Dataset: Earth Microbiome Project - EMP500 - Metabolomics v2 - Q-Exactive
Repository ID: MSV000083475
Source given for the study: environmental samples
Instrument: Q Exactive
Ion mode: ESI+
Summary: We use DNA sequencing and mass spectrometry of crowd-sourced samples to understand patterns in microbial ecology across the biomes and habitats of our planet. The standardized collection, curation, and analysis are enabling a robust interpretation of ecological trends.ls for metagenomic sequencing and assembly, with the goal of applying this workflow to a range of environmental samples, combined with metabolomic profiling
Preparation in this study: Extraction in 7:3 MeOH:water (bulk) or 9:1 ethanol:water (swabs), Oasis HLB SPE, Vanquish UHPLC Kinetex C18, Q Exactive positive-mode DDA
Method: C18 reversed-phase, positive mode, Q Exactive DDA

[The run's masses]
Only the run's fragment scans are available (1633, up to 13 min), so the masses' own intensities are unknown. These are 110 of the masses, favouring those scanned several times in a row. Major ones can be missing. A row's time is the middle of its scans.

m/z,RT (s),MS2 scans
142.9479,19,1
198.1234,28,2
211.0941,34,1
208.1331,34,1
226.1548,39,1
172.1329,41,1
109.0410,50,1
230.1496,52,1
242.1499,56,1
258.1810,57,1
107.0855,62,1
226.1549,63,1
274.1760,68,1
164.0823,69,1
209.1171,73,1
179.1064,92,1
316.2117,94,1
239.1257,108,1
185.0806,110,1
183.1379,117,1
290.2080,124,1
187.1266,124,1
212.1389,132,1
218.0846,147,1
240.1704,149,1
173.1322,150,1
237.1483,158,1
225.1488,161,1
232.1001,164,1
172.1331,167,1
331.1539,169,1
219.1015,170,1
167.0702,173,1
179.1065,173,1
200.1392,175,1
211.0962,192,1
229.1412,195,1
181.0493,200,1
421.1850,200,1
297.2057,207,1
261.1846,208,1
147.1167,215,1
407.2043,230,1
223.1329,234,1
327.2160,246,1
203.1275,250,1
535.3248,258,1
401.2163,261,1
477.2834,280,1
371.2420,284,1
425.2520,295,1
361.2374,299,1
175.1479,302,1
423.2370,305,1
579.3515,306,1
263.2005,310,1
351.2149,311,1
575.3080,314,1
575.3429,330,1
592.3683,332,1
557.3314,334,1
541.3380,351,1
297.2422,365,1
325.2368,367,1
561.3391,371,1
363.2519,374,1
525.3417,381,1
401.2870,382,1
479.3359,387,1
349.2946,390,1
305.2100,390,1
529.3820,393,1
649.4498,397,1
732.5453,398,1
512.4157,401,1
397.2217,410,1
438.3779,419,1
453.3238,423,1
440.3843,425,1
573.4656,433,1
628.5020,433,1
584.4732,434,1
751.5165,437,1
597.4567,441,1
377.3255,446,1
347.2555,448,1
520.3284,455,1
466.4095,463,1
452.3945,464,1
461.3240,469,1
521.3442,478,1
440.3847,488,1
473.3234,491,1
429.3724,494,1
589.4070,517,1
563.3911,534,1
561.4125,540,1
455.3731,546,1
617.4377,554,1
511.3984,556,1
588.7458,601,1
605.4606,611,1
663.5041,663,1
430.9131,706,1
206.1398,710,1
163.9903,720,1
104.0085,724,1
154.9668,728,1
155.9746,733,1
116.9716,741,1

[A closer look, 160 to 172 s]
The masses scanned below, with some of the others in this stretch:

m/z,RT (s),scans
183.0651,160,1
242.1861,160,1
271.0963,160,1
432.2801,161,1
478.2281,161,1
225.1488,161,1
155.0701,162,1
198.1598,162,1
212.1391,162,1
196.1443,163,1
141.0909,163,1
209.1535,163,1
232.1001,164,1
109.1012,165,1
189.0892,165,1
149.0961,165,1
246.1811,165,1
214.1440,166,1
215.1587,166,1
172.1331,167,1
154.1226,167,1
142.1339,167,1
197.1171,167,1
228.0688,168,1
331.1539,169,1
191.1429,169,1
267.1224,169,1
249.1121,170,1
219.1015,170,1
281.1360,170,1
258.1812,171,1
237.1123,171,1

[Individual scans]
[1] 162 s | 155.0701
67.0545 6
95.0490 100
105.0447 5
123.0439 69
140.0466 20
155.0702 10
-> The ion is C8H11O3+. May be an in-source fragment. Confidence 1.00.
Assigned peaks: 67.0545: C5H7+ loss of C3H4O3; 95.0490: C6H7O+ loss of C2H4O2; 123.0439: C7H7O2+ loss of CH4O; 140.0466: C7H8O3+•; 155.0702: precursor

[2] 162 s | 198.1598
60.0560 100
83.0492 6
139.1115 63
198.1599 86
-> C10H20N3O+; most likely C10H19N3O as [M+H]+. No structure assigned. Confidence 0.75.
Assigned peaks: 83.0492: C5H7O+; 139.1115: C9H15O+ loss of CH5N3; 198.1599: precursor

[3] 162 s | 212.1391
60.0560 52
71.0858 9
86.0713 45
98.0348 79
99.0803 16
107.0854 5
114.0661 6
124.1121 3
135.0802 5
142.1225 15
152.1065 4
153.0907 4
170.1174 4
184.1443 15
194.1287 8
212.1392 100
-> The ion is C10H18N3O2+. Confidence 0.95. Likely class: Carboxylic acids and derivatives.
Assigned peaks: 71.0858: C5H11+; 86.0713: C3H8N3+; 98.0348: C3H4N3O+; 99.0803: C6H11O+; 107.0854: C8H11+; 114.0661: C4H8N3O+ loss of C6H10O; 124.1121: C8H14N+ loss of C2H4N2O2; 135.0802: C9H11O+ loss of CH7N3O; 142.1225: C8H16NO+ loss of C2H2N2O; 152.1065: C9H14NO+ loss of CH4N2O; 153.0907: C9H13O2+ loss of CH5N3; 170.1174: C9H16NO2+ loss of CH2N2; 184.1443: C9H18N3O+ loss of CO; 194.1287: C10H16N3O+ loss of H2O; 212.1392: precursor

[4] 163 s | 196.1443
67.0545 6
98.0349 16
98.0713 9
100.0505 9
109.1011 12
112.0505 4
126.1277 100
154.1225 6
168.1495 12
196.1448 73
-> The ion is C10H18N3O+. Confidence 0.94.
Assigned peaks: 67.0545: C5H7+; 98.0349: C3H4N3O+ loss of C7H14; 98.0713: C4H8N3+ loss of C6H10O; 100.0505: C3H6N3O+ loss of C7H12; 109.1011: C8H13+ loss of C2H5N3O; 112.0505: C4H6N3O+ loss of C6H12; 126.1277: C8H16N+ loss of C2H2N2O; 154.1225: C9H16NO+ loss of CH2N2; 168.1495: C9H18N3+ loss of CO; 196.1448: precursor

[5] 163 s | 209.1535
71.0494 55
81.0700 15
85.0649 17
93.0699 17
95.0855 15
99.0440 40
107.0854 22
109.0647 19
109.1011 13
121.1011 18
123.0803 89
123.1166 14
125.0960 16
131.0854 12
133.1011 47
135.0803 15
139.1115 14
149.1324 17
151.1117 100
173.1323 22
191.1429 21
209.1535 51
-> C13H21O2+; most likely C13H20O2 as [M+H]+. No structure assigned. Confidence 0.79.
Candidates for C13H20O2 [M+H]+, with the chance of each: 0.19 CC(=O)C=CC12OC1(C)CCCC2(C)C; 0.09 3,5,5-trimethyl-4-(3-oxobutyl)cyclohex-2-en-1-one, CC(=O)CCC1C(C)=CC(=O)CC1(C)C; 0.72 other
Assigned peaks: 71.0494: C4H7O+; 81.0700: C6H9+; 85.0649: C5H9O+; 93.0699: C7H9+; 95.0855: C7H11+; 99.0440: C5H7O2+; 107.0854: C8H11+; 109.0647: C7H9O+; 109.1011: C8H13+; 121.1011: C9H13+ loss of C4H8O2; 123.0803: C8H11O+ loss of C5H10O; 123.1166: C9H15+ loss of C4H6O2; 131.0854: C10H11+; 133.1011: C10H13+ loss of C3H8O2; 135.0803: C9H11O+ loss of C4H10O; 139.1115: C9H15O+ loss of C4H6O; 149.1324: C11H17+ loss of C2H4O2; 151.1117: C10H15O+ loss of C3H6O; 173.1323: C13H17+ loss of 2 H2O; 191.1429: C13H19O+ loss of H2O; 209.1535: precursor

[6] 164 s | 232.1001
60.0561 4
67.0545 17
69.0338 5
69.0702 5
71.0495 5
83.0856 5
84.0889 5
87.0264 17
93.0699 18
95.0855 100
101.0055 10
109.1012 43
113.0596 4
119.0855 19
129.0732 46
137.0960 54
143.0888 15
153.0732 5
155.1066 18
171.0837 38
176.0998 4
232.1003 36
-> The ion is C10H18NO3S+. Confidence 0.99.
Assigned peaks: 67.0545: C5H7+; 69.0338: C4H5O+; 69.0702: C5H9+; 71.0495: C4H7O+; 83.0856: C6H11+; 87.0264: C4H7S+; 93.0699: C7H9+; 95.0855: C7H11+; 101.0055: C4H5OS+; 109.1012: C8H13+; 113.0596: C6H9O2+; 119.0855: C9H11+; 129.0732: C7H13S+; 137.0960: C9H13O+ loss of CH5NO2S; 143.0888: C8H15S+ loss of C2H3NO3; 153.0732: C9H13S+ loss of CH5NO3; 155.1066: C9H15O2+ loss of CH3NOS; 171.0837: C9H15OS+ loss of CH3NO2; 232.1003: precursor

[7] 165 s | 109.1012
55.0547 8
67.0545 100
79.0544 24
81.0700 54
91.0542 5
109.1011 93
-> The ion is C8H13+. Confidence 1.00.
Assigned peaks: 55.0547: C4H7+ loss of C4H6; 67.0545: C5H7+ loss of C3H6; 79.0544: C6H7+ loss of C2H6; 81.0700: C6H9+ loss of C2H4; 109.1011: precursor

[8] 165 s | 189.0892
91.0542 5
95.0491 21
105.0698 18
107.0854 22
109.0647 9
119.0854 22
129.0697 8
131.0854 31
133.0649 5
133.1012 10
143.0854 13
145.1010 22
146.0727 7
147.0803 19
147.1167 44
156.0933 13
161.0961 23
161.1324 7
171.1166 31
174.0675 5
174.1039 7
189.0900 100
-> Low-mass fragments fit 145.1010 C11H13+, 143.0854 C11H11+, 133.1012 C10H13+, 131.0854 C10H11+, 129.0697 C10H9+, 119.0854 C9H11+, 109.0647 C7H9O+, 107.0854 C8H11+, 105.0698 C8H9+, 95.0491 C6H7O+, 91.0542 C7H7+.

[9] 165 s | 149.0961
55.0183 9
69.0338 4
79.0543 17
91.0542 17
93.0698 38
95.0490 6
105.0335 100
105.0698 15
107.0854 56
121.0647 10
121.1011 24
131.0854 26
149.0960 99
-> The ion is C10H13O+. Confidence 1.00.
Assigned peaks: 55.0183: C3H3O+ loss of C7H10; 69.0338: C4H5O+ loss of C6H8; 79.0543: C6H7+ loss of C4H6O; 91.0542: C7H7+ loss of C3H6O; 93.0698: C7H9+ loss of C3H4O; 95.0490: C6H7O+ loss of C4H6; 105.0335: C7H5O+ loss of C3H8; 105.0698: C8H9+ loss of C2H4O; 107.0854: C8H11+ loss of C2H2O; 121.0647: C8H9O+ loss of C2H4; 121.1011: C9H13+ loss of CO; 131.0854: C10H11+ loss of H2O; 149.0960: precursor

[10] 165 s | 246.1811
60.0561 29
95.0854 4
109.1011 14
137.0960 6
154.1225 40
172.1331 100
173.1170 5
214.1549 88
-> C11H24N3O3+; most likely C11H23N3O3 as [M+H]+. No structure assigned. Confidence 0.86.
Assigned peaks: 95.0854: C7H11+; 109.1011: C8H13+; 137.0960: C9H13O+; 154.1225: C9H16NO+ loss of C2H8N2O2; 172.1331: C9H18NO2+ loss of C2H6N2O; 173.1170: C9H17O3+ loss of C2H7N3; 214.1549: C10H20N3O2+ loss of CH4O

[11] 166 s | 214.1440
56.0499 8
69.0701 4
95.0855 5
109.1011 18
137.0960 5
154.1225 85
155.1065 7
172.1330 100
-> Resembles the [M+H]+ spectrum of 1-Acetylpiperidine-4-carboxylic acid (CC(=O)N1CCC(C(=O)O)CC1, m/z 172.0968); the precursor differs by +C3H6. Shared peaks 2, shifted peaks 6. Likely C11H19NO3, observed as [M+H]+. The link is tentative.
Assigned peaks: 56.0499: C3H6N+; 95.0855: C7H11+; 109.1011: C8H13+; 137.0960: C9H13O+ loss of C2H7NO2; 154.1225: C9H16NO+ loss of C2H4O2; 172.1330: C9H18NO2+ loss of C2H2O

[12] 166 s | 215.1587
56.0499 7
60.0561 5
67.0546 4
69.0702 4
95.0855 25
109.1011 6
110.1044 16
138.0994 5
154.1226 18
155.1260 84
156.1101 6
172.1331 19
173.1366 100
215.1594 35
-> The ion is C10H20N3O2+. The selected precursor is its M+1 isotope peak.

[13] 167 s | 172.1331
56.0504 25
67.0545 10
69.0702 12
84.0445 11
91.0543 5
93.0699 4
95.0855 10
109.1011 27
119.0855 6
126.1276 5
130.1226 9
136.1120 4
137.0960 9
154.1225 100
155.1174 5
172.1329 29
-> The ion is C9H18NO2+. Confidence 1.00.
Assigned peaks: 67.0545: C5H7+; 69.0702: C5H9+; 84.0445: C4H6NO+ loss of C5H12O; 91.0543: C7H7+; 93.0699: C7H9+; 95.0855: C7H11+ loss of C2H7NO2; 109.1011: C8H13+ loss of CH5NO2; 119.0855: C9H11+ loss of 2 H2O + NH3; 126.1276: C8H16N+ loss of CH2O2; 130.1226: C7H16NO+ loss of C2H2O; 136.1120: C9H14N+ loss of 2 H2O; 137.0960: C9H13O+ loss of H2O + NH3; 154.1225: C9H16NO+ loss of H2O; 172.1329: precursor

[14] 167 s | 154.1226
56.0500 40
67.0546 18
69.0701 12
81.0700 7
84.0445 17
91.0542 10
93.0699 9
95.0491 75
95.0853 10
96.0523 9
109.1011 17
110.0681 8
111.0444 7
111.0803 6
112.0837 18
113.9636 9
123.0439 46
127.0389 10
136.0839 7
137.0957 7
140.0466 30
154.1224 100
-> Tentative composition C9H16NO+. Confidence 0.78.
Assigned peaks: 56.0500: C3H6N+ loss of C6H10O; 67.0546: C5H7+ loss of C4H9NO; 69.0701: C5H9+ loss of C4H7NO; 81.0700: C6H9+ loss of C3H7NO; 84.0445: C4H6NO+ loss of C5H10; 91.0542: C7H7+; 93.0699: C7H9+ loss of C2H7NO; 95.0491: C6H7O+ loss of C3H9N; 95.0853: C7H11+ loss of C2H5NO; 109.1011: C8H13+ loss of CH3NO; 111.0803: C7H11O+ loss of C2H5N; 137.0957: C9H13O+ loss of NH3; 154.1224: precursor

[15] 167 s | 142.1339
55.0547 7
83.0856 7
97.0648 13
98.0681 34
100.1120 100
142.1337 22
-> C7H16N3+; most likely C7H15N3 as [M+H]+. No structure assigned. Confidence 0.84.
Assigned peaks: 55.0547: C4H7+ loss of C3H9N3; 83.0856: C6H11+ loss of CH5N3; 100.1120: C6H14N+ loss of CH2N2; 142.1337: precursor

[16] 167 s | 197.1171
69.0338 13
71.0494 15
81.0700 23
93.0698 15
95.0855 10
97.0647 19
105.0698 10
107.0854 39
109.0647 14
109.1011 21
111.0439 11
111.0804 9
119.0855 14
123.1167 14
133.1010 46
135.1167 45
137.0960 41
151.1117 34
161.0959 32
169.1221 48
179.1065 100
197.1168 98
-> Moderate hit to Loliolide, CC1(C)CC(O)CC2(C)OC(=O)C=C12; C11H16O3 as [M+H]+. The formula is firmer than the structure. Belongs to Organoheterocyclic compounds > Benzofurans.
Assigned peaks: 81.0700: C6H9+; 93.0698: C7H9+; 95.0855: C7H11+; 105.0698: C8H9+ loss of C3H8O3; 107.0854: C8H11+ loss of C3H6O3; 109.0647: C7H9O+ loss of C4H8O2; 109.1011: C8H13+ loss of C3H4O3; 119.0855: C9H11+ loss of C2H6O3; 123.1167: C9H15+ loss of C2H2O3; 133.1010: C10H13+ loss of CH2O2 + H2O; 135.1167: C10H15+ loss of CH2O3; 137.0960: C9H13O+ loss of C2H4O2; 151.1117: C10H15O+ loss of CH2O2; 161.0959: C11H13O+ loss of 2 H2O; 169.1221: C10H17O2+ loss of CO; 179.1065: C11H15O2+ loss of H2O; 197.1168: precursor

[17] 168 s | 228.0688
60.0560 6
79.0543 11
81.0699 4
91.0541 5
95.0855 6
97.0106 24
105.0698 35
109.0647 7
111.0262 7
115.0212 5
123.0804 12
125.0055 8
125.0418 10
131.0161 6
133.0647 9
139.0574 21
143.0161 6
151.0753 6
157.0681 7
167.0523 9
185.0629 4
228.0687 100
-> Tentative composition C10H14NO3S+. Confidence 0.76.
Assigned peaks: 79.0543: C6H7+; 81.0699: C6H9+; 91.0541: C7H7+; 95.0855: C7H11+; 97.0106: C5H5S+; 105.0698: C8H9+; 109.0647: C7H9O+; 111.0262: C6H7S+; 115.0212: C5H7OS+; 123.0804: C8H11O+; 125.0055: C6H5OS+; 125.0418: C7H9S+; 131.0161: C5H7O2S+ loss of C5H7NO; 133.0647: C9H9O+ loss of CH5NO2S; 139.0574: C8H11S+ loss of C2H3NO3; 143.0161: C6H7O2S+ loss of C4H7NO; 151.0753: C9H11O2+ loss of CH3NOS; 157.0681: C8H13OS+ loss of C2HNO2; 167.0523: C9H11OS+ loss of CH3NO2; 185.0629: C9H13O2S+ loss of HNCO; 228.0687: precursor

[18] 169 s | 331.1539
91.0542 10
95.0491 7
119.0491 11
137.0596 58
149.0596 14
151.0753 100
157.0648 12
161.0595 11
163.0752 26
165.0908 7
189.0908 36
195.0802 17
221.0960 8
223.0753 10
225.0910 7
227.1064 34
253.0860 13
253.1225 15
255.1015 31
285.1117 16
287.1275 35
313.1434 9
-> The ion is C19H23O5+. Confidence 1.00.
Assigned peaks: 91.0542: C7H7+; 95.0491: C6H7O+; 119.0491: C8H7O+; 137.0596: C8H9O2+; 149.0596: C9H9O2+; 151.0753: C9H11O2+; 157.0648: C11H9O+; 161.0595: C10H9O2+; 163.0752: C10H11O2+; 165.0908: C10H13O2+; 189.0908: C12H13O2+; 195.0802: C14H11O+; 221.0960: C16H13O+; 225.0910: C15H13O2+; 227.1064: C15H15O2+; 253.0860: C16H13O3+; 253.1225: C17H17O2+ loss of C2H6O3; 255.1015: C16H15O3+ loss of C3H8O2; 285.1117: C17H17O4+ loss of C2H6O; 287.1275: C17H19O4+ loss of C2H4O; 313.1434: C19H21O4+ loss of H2O

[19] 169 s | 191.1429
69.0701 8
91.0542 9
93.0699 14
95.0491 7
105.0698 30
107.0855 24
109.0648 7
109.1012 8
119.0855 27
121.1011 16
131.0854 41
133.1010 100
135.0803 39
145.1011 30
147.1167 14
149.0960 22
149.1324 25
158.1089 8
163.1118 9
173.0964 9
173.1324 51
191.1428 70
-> The ion is C13H19O+. Confidence 1.00.
Assigned peaks: 69.0701: C5H9+; 91.0542: C7H7+; 93.0699: C7H9+ loss of C6H10O; 95.0491: C6H7O+ loss of C7H12; 105.0698: C8H9+ loss of C5H10O; 107.0855: C8H11+ loss of C5H8O; 109.0648: C7H9O+ loss of C6H10; 109.1012: C8H13+ loss of C5H6O; 119.0855: C9H11+ loss of C4H8O; 121.1011: C9H13+ loss of C4H6O; 131.0854: C10H11+ loss of C3H8O; 133.1010: C10H13+ loss of C3H6O; 135.0803: C9H11O+ loss of C4H8; 145.1011: C11H13+ loss of C2H6O; 147.1167: C11H15+ loss of C2H4O; 149.0960: C10H13O+ loss of C3H6; 149.1324: C11H17+ loss of C2H2O; 163.1118: C11H15O+ loss of C2H4; 173.1324: C13H17+ loss of H2O; 191.1428: precursor

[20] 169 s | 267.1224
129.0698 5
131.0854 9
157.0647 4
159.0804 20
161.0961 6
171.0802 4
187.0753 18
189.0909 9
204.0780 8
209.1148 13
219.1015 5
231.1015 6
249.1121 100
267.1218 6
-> C14H19O5+; most likely C14H18O5 as [M+H]+. No structure assigned. Confidence 0.93.
Assigned peaks: 129.0698: C10H9+; 131.0854: C10H11+; 157.0647: C11H9O+; 159.0804: C11H11O+; 161.0961: C11H13O+; 171.0802: C12H11O+; 187.0753: C12H11O2+; 189.0909: C12H13O2+ loss of C2H6O3; 219.1015: C13H15O3+ loss of CH4O2; 231.1015: C14H15O3+ loss of 2 H2O; 249.1121: C14H17O4+ loss of H2O; 267.1218: precursor

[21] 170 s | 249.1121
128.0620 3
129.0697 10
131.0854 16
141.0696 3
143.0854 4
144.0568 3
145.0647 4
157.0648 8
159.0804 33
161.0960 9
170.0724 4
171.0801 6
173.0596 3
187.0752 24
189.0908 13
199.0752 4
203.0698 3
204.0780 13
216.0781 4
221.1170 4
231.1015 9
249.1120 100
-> Appears at about the same time as scan 20, and the two masses fit one molecule, C14H18O5, as [M+H]+ there and [M+H-H2O]+ here. So this ion is probably C14H17O4+.
Assigned peaks: 128.0620: C10H8+•; 129.0697: C10H9+; 131.0854: C10H11+; 141.0696: C11H9+; 143.0854: C11H11+; 145.0647: C10H9O+; 157.0648: C11H9O+ loss of C3H8O3; 159.0804: C11H11O+ loss of C3H6O3; 161.0960: C11H13O+ loss of C3H4O3; 170.0724: C12H10O+•; 171.0801: C12H11O+ loss of C2H6O3; 173.0596: C11H9O2+ loss of C3H8O2; 187.0752: C12H11O2+ loss of C2H6O2; 189.0908: C12H13O2+ loss of C2H4O2; 199.0752: C13H11O2+; 203.0698: C12H11O3+ loss of C2H6O; 204.0780: C12H12O3+•; 216.0781: C13H12O3+•; 221.1170: C13H17O3+ loss of CO; 231.1015: C14H15O3+ loss of H2O; 249.1120: precursor

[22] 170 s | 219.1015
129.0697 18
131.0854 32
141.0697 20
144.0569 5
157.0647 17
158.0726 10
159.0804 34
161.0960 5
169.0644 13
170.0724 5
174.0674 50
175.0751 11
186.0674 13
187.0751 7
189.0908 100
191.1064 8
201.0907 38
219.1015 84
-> The ion is C13H15O3+. Confidence 1.00.
Assigned peaks: 129.0697: C10H9+ loss of C3H6O3; 131.0854: C10H11+ loss of C3H4O3; 141.0697: C11H9+ loss of C2H6O3; 157.0647: C11H9O+ loss of C2H6O2; 159.0804: C11H11O+ loss of C2H4O2; 161.0960: C11H13O+ loss of C2H2O2; 169.0644: C12H9O+; 174.0674: C11H10O2+•; 175.0751: C11H11O2+ loss of C2H4O; 186.0674: C12H10O2+•; 187.0751: C12H11O2+ loss of CH4O; 189.0908: C12H13O2+ loss of CH2O; 191.1064: C12H15O2+ loss of CO; 201.0907: C13H13O2+ loss of H2O; 219.1015: precursor

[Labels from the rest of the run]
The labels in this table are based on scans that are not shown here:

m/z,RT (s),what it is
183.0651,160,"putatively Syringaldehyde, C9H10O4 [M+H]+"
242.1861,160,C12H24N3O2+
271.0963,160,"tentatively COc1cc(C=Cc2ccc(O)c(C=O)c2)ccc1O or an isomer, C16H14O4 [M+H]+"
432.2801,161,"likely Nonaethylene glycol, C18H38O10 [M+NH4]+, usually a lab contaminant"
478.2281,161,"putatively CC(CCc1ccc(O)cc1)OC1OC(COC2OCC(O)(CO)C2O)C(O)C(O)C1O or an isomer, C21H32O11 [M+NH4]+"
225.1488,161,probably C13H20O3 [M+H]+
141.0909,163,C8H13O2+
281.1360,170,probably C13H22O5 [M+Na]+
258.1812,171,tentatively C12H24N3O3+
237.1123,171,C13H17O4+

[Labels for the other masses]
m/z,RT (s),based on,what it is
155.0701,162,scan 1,C8H11O3+
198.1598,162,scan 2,probably C10H19N3O [M+H]+
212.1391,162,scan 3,C10H18N3O2+
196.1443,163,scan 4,C10H18N3O+
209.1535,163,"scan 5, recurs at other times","probably C13H20O2 [M+H]+ (perhaps background, or a peak's tail)"
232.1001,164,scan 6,C10H18NO3S+
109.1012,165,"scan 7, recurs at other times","C8H13+ (perhaps background, or a peak's tail)"
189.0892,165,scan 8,unknown
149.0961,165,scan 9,C10H13O+
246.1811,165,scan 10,probably C11H23N3O3 [M+H]+
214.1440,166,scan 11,probably C11H19NO3 [M+H]+
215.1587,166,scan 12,perhaps an isotope peak of C10H20N3O2+
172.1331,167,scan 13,C9H18NO2+
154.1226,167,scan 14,tentatively C9H16NO+
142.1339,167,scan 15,probably C7H15N3 [M+H]+
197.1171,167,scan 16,"tentatively Loliolide or an isomer, C11H16O3 [M+H]+"
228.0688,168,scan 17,tentatively C10H14NO3S+
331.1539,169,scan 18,C19H23O5+
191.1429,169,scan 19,C13H19O+
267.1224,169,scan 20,probably C14H18O5 [M+H]+
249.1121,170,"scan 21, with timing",probably [M+H-H2O]+ of the molecule that gives 267.1224 (C14H18O5)
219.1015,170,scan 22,C13H15O3+

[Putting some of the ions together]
- At 169 s, 2 masses probably come from one molecule, C14H18O5: 267.1224 [M+H]+ and 249.1121 [M+H-H2O]+.